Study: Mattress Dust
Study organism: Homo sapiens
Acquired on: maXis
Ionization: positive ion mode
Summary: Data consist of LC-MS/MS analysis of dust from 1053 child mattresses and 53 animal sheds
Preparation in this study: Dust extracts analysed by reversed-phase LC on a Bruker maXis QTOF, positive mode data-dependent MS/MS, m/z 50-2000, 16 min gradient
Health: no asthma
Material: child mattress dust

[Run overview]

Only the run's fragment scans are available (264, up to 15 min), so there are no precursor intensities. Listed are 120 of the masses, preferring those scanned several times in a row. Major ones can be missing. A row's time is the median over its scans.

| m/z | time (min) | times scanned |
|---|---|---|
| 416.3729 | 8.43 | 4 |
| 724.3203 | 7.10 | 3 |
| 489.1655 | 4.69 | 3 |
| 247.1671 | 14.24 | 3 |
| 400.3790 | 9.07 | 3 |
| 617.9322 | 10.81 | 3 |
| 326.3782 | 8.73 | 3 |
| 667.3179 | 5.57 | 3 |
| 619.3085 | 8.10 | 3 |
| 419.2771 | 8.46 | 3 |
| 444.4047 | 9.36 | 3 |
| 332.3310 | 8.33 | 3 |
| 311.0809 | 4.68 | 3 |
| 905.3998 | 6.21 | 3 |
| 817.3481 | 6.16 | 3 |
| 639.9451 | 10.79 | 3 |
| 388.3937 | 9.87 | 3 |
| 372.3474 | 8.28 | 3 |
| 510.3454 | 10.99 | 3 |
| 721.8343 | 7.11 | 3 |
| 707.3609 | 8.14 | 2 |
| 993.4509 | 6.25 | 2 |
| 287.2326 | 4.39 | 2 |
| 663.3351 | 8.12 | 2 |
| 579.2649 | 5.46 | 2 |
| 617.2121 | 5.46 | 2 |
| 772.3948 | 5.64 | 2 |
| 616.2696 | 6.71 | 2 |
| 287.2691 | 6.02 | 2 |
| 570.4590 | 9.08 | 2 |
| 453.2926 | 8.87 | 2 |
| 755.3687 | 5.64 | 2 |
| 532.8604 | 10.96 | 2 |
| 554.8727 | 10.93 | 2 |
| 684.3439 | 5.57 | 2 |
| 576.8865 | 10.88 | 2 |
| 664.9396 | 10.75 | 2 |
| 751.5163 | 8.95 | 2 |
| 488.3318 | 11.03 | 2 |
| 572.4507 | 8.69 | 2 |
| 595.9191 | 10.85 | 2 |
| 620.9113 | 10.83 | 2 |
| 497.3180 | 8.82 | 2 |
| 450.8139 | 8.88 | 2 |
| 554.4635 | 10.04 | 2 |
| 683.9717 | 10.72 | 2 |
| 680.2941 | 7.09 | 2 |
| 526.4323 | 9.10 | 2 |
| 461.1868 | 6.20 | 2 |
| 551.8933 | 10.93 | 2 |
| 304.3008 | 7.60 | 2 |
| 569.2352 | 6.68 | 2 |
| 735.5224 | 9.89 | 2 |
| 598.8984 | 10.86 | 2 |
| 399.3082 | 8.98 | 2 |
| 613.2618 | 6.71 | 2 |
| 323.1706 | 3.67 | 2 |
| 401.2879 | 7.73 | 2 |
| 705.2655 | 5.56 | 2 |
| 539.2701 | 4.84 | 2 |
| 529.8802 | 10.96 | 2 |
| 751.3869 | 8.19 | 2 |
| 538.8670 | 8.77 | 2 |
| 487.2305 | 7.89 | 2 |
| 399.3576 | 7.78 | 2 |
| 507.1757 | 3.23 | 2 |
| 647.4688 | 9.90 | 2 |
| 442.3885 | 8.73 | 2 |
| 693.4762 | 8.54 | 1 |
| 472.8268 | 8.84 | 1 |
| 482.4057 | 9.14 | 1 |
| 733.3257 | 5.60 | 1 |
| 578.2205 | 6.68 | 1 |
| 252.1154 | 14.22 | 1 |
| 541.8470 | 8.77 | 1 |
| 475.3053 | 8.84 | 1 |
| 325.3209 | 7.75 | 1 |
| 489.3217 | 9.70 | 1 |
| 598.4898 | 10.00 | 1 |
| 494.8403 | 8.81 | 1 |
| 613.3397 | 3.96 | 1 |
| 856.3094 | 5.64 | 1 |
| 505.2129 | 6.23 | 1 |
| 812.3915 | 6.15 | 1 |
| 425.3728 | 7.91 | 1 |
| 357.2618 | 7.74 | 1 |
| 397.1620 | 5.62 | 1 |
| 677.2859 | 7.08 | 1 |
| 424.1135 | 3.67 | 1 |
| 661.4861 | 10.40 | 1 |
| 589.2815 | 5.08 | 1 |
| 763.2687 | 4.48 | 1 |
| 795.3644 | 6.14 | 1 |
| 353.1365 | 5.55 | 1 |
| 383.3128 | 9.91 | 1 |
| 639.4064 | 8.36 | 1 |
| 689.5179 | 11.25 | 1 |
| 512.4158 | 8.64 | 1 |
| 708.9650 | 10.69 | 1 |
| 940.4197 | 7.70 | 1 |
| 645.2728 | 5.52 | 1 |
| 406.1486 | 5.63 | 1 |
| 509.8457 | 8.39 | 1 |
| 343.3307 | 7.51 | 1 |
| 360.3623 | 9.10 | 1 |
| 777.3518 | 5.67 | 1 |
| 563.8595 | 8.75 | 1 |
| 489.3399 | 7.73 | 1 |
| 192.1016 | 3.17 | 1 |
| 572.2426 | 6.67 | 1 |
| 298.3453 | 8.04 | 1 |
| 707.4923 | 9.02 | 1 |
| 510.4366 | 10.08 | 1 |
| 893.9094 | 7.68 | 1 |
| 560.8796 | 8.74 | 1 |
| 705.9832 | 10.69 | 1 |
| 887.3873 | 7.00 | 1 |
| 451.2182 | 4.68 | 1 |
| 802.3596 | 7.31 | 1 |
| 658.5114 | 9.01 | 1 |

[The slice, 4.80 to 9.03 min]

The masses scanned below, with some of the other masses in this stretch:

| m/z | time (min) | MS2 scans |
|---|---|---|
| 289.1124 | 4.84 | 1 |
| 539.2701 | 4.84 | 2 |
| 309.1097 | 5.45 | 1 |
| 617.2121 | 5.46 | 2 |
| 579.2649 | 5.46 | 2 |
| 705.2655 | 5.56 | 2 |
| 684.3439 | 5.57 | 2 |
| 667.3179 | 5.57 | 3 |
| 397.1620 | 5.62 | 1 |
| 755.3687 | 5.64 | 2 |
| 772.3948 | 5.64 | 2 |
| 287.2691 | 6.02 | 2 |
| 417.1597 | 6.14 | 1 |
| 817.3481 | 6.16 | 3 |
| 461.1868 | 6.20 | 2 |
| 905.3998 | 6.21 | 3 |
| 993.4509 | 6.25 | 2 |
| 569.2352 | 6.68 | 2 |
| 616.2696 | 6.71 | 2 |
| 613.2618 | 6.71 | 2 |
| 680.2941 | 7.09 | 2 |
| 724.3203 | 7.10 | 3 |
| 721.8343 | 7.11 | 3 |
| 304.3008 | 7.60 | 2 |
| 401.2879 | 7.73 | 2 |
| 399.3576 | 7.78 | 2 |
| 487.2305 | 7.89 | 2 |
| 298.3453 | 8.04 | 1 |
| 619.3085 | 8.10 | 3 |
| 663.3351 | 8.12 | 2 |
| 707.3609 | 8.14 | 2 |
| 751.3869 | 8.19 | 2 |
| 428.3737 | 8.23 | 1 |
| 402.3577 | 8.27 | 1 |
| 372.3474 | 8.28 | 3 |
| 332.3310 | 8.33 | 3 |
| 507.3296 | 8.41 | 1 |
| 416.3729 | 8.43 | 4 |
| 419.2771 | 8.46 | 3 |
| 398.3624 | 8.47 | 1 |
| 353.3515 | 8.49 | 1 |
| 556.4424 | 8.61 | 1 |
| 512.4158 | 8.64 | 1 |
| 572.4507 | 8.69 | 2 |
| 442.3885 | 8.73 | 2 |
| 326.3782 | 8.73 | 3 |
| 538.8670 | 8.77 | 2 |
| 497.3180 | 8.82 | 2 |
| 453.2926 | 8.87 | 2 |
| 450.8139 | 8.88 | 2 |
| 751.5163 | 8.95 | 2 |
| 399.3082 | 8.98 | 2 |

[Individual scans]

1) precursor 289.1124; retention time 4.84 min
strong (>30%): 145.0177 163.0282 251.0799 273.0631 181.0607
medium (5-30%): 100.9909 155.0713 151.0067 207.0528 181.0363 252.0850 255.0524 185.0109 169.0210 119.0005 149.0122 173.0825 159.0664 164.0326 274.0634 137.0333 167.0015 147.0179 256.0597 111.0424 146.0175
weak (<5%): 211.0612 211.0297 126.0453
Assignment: Ion formula probably C16H18ClN2O+. This scan alone may not settle the call. Much of the strong signal is not assigned to this ion.

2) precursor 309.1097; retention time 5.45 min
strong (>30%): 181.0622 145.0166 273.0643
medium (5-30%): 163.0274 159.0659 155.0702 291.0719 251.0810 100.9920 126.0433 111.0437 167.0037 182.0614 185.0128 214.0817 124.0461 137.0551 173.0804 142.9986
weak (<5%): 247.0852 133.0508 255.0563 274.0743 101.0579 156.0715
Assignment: Formula candidates: C9H22N2NaO6S+ 0.25; C14H17N2O6+ 0.11.

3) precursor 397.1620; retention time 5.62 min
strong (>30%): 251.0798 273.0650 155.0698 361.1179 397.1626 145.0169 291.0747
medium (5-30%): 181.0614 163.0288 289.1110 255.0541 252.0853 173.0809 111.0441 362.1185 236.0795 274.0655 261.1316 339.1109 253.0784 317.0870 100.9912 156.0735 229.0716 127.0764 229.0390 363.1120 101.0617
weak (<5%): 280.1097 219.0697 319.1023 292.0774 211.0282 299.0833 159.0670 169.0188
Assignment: Not annotated.

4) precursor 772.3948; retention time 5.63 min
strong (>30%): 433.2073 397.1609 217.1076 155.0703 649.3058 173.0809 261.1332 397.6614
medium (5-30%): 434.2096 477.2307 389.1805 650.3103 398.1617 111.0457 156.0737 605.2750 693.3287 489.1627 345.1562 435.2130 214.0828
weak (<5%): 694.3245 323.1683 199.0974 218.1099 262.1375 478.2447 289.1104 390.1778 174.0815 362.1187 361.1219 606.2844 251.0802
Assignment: C34H62NO18+; most likely C34H58O18 as [M+NH4]+. No structure assigned. Confidence 0.88.
Fragment ions:
m/z 111.0457 C6H7O2+
m/z 155.0703 C8H11O3+
m/z 173.0809 C8H13O4+
m/z 199.0974 C10H15O4+
m/z 217.1076 C10H17O5+
m/z 261.1332 C12H21O6+
m/z 289.1104 C9H21O10+
m/z 323.1683 C14H27O8+
m/z 345.1562 C16H25O8+
m/z 389.1805 C18H29O9+
m/z 390.1778 C17H28NO9+
m/z 433.2073 C20H33O10+
m/z 477.2307 C22H37O11+
m/z 478.2447 C18H40NO13+
m/z 693.3287 C32H53O16+
m/z 694.3245 C31H52NO16+

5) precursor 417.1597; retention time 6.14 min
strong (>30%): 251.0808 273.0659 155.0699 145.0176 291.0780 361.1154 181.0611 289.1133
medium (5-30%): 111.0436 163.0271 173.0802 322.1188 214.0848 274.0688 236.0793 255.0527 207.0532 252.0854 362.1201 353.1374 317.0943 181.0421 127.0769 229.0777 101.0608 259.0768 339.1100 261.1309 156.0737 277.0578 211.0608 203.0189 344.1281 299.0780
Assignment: Formula candidates: C20H25N4O4S+ 0.19. Low-mass fragments fit 127.0769 C7H11O2+.

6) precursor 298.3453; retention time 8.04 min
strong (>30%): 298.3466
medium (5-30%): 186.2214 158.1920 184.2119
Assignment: Ion formula probably C20H44N+. Confidence 0.80.
Fragment ions:
m/z 158.1920 C10H24N+
m/z 186.2214 C12H28N+
m/z 298.3466 C20H44N+ precursor

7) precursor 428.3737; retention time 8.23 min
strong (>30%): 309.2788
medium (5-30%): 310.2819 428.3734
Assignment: [M]+ of C25H50NO4; a weak lead is CCCCCCCCC=CCCCCCCCC(=O)OCC[N+](C)(CCO)CCO or something close to it. Confidence 0.59.
Fragment ions:
m/z 309.2788 C20H37O2+
m/z 428.3734 C25H50NO4+ precursor

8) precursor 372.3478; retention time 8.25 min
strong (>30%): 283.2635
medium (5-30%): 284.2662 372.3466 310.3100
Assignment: [M]+ of C22H46NO3; a weak lead is 2-hexadecanoyloxyethyl-(2-hydroxyethyl)-dimethylazanium, CCCCCCCCCCCCCCCC(=O)OCC[N+](C)(C)CCO or something close to it. Confidence 0.63. Likely class: Organonitrogen compounds.
Fragment ions:
m/z 283.2635 C18H35O2+ (loss of C4H11NO)
m/z 310.3100 C20H40NO+ (loss of C2H6O2)
m/z 372.3466 C22H46NO3+ precursor

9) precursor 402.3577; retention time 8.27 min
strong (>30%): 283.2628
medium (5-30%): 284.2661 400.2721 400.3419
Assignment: [M]+ of C23H48NO4; a weak lead is 2-hexadecanoyloxyethyl-bis(2-hydroxyethyl)-methylazanium, CCCCCCCCCCCCCCCC(=O)OCC[N+](C)(CCO)CCO or something close to it. This scan alone may not settle the call. Confidence 0.64.
Fragment ions:
m/z 283.2628 C18H35O2+

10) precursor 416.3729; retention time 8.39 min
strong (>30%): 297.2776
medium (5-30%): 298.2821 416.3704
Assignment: Ion formula probably C24H50NO4+. Confidence 0.75.
Fragment ions:
m/z 297.2776 C19H37O2+
m/z 416.3704 C24H50NO4+ precursor
Ranked candidates for C24H50NO4 [M]+:
CCCCCCCCCCCCCCCCC(=O)OCC[N+](C)(CCO)CCO (in silico): 0.11
something else: 0.89

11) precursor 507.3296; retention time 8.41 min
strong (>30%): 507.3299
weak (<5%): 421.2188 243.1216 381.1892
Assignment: Ion formula probably C27H48NaO7+. Confidence 0.64.
Fragment ions:
m/z 381.1892 C18H30NaO7+
m/z 421.2188 C21H34NaO7+ (loss of C6H14)
m/z 507.3299 C27H48NaO7+ precursor

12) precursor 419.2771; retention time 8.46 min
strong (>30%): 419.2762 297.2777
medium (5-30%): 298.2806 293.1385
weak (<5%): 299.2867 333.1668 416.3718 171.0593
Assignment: Ion formula probably C23H40NaO5+. Another ion of the same compound would help confirm this. Confidence 0.69.
Fragment ions:
m/z 293.1385 C14H22NaO5+
m/z 297.2777 C19H37O2+
m/z 333.1668 C17H26NaO5+ (loss of C6H14)
m/z 419.2762 C23H40NaO5+ precursor

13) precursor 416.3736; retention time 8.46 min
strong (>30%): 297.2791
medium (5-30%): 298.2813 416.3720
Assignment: Ion formula probably C24H50NO4+. Confidence 0.75.
Fragment ions:
m/z 297.2791 C19H37O2+
m/z 416.3720 C24H50NO4+ precursor
Ranked candidates for C24H50NO4 [M]+:
CCCCCCCCCCCCCCCCC(=O)OCC[N+](C)(CCO)CCO (in silico): 0.11
something else: 0.89

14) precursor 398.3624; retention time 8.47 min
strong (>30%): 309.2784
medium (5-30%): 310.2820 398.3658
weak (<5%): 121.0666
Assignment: [M]+ of C24H48NO3; a weak lead is CCCCCCCCC=CCCCCCCCC(=O)OCC[N+](C)(C)CCO or something close to it. Confidence 0.58. Likely class: Fatty Acyls.
Fragment ions:
m/z 121.0666 C8H9O+
m/z 309.2784 C20H37O2+ (loss of C4H11NO)
m/z 398.3658 C24H48NO3+ precursor

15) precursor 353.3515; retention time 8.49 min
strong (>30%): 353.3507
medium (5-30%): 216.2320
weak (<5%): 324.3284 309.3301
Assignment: C22H45N2O+; most likely C22H44N2O as [M+H]+. No structure assigned. This scan alone may not settle the call. Confidence 0.77.
Fragment ions:
m/z 216.2320 C13H30NO+
m/z 324.3284 C21H42NO+ (loss of CH3N)
m/z 353.3507 C22H45N2O+ precursor
Ranked candidates:
2-(2-heptadecyl-4,5-dihydroimidazol-1-yl)ethanol, CCCCCCCCCCCCCCCCCC1=NCCN1CCO as [M+H]+: 0.39
2-[2-(15-methylhexadecyl)-4,5-dihydroimidazol-1-yl]ethanol, CC(C)CCCCCCCCCCCCCCC1=NCCN1CCO as [M+H]+: 0.07
CCCCCCCCCCCCCCCC1=NCC[N+]1(CC)CCO as [M]+: 0.03
something else: 0.51

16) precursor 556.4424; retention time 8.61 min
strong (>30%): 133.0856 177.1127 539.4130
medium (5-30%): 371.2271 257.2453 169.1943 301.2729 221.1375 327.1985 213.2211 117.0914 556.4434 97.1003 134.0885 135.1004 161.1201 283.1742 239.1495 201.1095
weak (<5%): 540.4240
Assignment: [M+NH4]+ of C28H58O9; a weak lead is Octaethylene glycol monododecyl ether, CCCCCCCCCCCCOCCOCCOCCOCCOCCOCCOCCOCCO or something close to it. Confidence 0.59. Likely class: Organooxygen compounds.
Fragment ions:
m/z 97.1003 C7H13+
m/z 117.0914 C6H13O2+
m/z 133.0856 C6H13O3+
m/z 135.1004 C6H15O3+
m/z 169.1943 C12H25+
m/z 177.1127 C8H17O4+
m/z 213.2211 C14H29O+
m/z 221.1375 C10H21O5+
m/z 239.1495 C10H23O6+
m/z 257.2453 C16H33O2+
m/z 283.1742 C12H27O7+
m/z 301.2729 C18H37O3+
m/z 327.1985 C14H31O8+
m/z 371.2271 C16H35O9+
m/z 539.4130 C28H59O9+ (loss of NH3)
m/z 556.4434 C28H62NO9+ precursor

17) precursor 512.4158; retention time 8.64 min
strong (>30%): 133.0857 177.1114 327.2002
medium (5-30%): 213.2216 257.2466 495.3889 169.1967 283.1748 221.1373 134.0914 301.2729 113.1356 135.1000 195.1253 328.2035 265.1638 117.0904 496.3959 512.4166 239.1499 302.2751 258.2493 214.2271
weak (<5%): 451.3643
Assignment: [M+NH4]+ of C26H54O8; a weak lead is Dodecylheptaglycol, CCCCCCCCCCCCOCCOCCOCCOCCOCCOCCOCCO or something close to it. Confidence 0.64. Likely class: Organooxygen compounds.
Fragment ions:
m/z 117.0904 C6H13O2+
m/z 133.0857 C6H13O3+
m/z 135.1000 C6H15O3+
m/z 169.1967 C12H25+
m/z 177.1114 C8H17O4+
m/z 213.2216 C14H29O+
m/z 221.1373 C10H21O5+
m/z 239.1499 C10H23O6+
m/z 257.2466 C16H33O2+
m/z 265.1638 C12H25O6+
m/z 283.1748 C12H27O7+
m/z 327.2002 C14H31O8+
m/z 451.3643 C24H51O7+ (loss of C2H7NO)
m/z 495.3889 C26H55O8+ (loss of NH3)
m/z 512.4166 C26H58NO8+ precursor

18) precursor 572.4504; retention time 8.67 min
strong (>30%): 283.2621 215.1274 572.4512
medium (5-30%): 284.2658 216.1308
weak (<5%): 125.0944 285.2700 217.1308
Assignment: Ion formula probably C32H62NO7+. Confidence 0.67.
Fragment ions:
m/z 125.0944 C8H13O+
m/z 215.1274 C11H19O4+
m/z 283.2621 C18H35O2+
m/z 572.4512 C32H62NO7+ precursor
Ranked candidates for C32H62NO7 [M]+:
CCCCCCCCCCCCCCCC(=O)OCC[N+](C)(CCO)CCOC(=O)CCCCCCCC(=O)O (in silico): 0.14
something else: 0.86

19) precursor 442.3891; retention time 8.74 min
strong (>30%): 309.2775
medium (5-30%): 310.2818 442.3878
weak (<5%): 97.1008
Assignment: Ion formula probably C26H52NO4+. This scan alone may not settle the call. Confidence 0.87.
Fragment ions:
m/z 309.2775 C20H37O2+
m/z 442.3878 C26H52NO4+ precursor

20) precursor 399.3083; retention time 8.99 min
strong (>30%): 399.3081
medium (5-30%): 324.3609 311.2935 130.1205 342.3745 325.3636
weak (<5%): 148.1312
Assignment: Ion formula C21H44NaO5+; adduct and structure open. Another ion of the same compound would help confirm this.

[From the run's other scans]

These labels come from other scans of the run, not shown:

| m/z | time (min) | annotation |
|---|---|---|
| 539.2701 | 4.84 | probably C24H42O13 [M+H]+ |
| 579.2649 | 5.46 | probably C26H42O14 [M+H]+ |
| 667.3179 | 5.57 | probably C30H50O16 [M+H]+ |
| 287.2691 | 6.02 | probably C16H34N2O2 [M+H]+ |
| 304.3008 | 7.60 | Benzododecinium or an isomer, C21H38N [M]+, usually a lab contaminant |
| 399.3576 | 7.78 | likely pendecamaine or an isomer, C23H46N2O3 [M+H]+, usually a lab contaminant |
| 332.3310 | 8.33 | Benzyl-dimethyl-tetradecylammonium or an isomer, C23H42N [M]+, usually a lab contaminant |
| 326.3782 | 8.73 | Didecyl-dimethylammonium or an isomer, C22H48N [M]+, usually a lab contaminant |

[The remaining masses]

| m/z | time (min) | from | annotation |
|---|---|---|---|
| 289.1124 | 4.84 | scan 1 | tentatively C16H18ClN2O+ (the spectrum may be mixed) |
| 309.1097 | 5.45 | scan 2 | unknown |
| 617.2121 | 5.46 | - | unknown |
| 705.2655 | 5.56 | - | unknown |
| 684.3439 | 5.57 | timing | probably [M+NH4]+ of the molecule that gives 667.3179 (C30H50O16) |
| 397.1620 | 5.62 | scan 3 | unknown |
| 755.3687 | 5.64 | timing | probably [M+H]+ of the molecule that gives 772.3948 (C34H58O18) |
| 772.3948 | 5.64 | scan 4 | probably C34H58O18 [M+NH4]+ |
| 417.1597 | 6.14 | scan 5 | unknown |
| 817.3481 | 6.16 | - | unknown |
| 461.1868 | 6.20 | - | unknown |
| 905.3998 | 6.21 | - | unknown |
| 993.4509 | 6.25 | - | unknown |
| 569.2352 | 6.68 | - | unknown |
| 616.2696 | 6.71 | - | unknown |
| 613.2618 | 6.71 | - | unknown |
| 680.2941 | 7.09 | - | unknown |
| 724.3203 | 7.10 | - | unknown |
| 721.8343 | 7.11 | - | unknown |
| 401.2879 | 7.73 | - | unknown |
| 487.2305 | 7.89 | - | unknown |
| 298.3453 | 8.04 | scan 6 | tentatively C20H44N+ |
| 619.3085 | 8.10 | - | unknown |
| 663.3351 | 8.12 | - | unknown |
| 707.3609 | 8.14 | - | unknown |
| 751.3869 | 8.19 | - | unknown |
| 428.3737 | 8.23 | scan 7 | tentatively CCCCCCCCC=CCCCCCCCC(=O)OCC[N+](C)(CCO)CCO or an isomer, C25H50NO4 [M]+, usually a lab contaminant |
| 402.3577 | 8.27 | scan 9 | tentatively 2-hexadecanoyloxyethyl-bis(2-hydroxyethyl)-methylazanium or an isomer, C23H48NO4 [M]+, usually a lab contaminant |
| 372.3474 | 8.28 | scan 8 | tentatively 2-hexadecanoyloxyethyl-(2-hydroxyethyl)-dimethylazanium or an isomer, C22H46NO3 [M]+ |
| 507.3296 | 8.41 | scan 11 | tentatively C27H48NaO7+ |
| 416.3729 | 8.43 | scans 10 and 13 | tentatively C24H50NO4+ |
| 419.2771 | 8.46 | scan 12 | tentatively C23H40NaO5+ |
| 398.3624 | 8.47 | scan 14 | tentatively CCCCCCCCC=CCCCCCCCC(=O)OCC[N+](C)(C)CCO or an isomer, C24H48NO3 [M]+, usually a lab contaminant |
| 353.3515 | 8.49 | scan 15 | probably C22H44N2O [M+H]+ |
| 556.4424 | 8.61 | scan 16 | tentatively Octaethylene glycol monododecyl ether or an isomer, C28H58O9 [M+NH4]+, usually a lab contaminant |
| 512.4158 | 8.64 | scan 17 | tentatively Dodecylheptaglycol or an isomer, C26H54O8 [M+NH4]+, usually a lab contaminant |
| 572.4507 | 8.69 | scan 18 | tentatively C32H62NO7+ |
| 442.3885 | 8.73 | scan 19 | tentatively C26H52NO4+ |
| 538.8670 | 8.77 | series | likely an ethoxylated polymer, in a series 44.026 Da apart in neutral mass |
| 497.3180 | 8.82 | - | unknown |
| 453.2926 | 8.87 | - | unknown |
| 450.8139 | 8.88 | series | likely an ethoxylated polymer, in a series 44.026 Da apart in neutral mass |
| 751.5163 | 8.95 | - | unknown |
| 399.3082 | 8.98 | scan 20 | probably C21H44NaO5+ |

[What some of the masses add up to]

- At 5.57 min, 2 masses probably come from one molecule, C30H50O16: 667.3179 [M+H]+ and 684.3439 [M+NH4]+.
- At 5.64 min, 2 masses probably come from one molecule, C34H58O18: 772.3948 [M+NH4]+ and 755.3687 [M+H]+.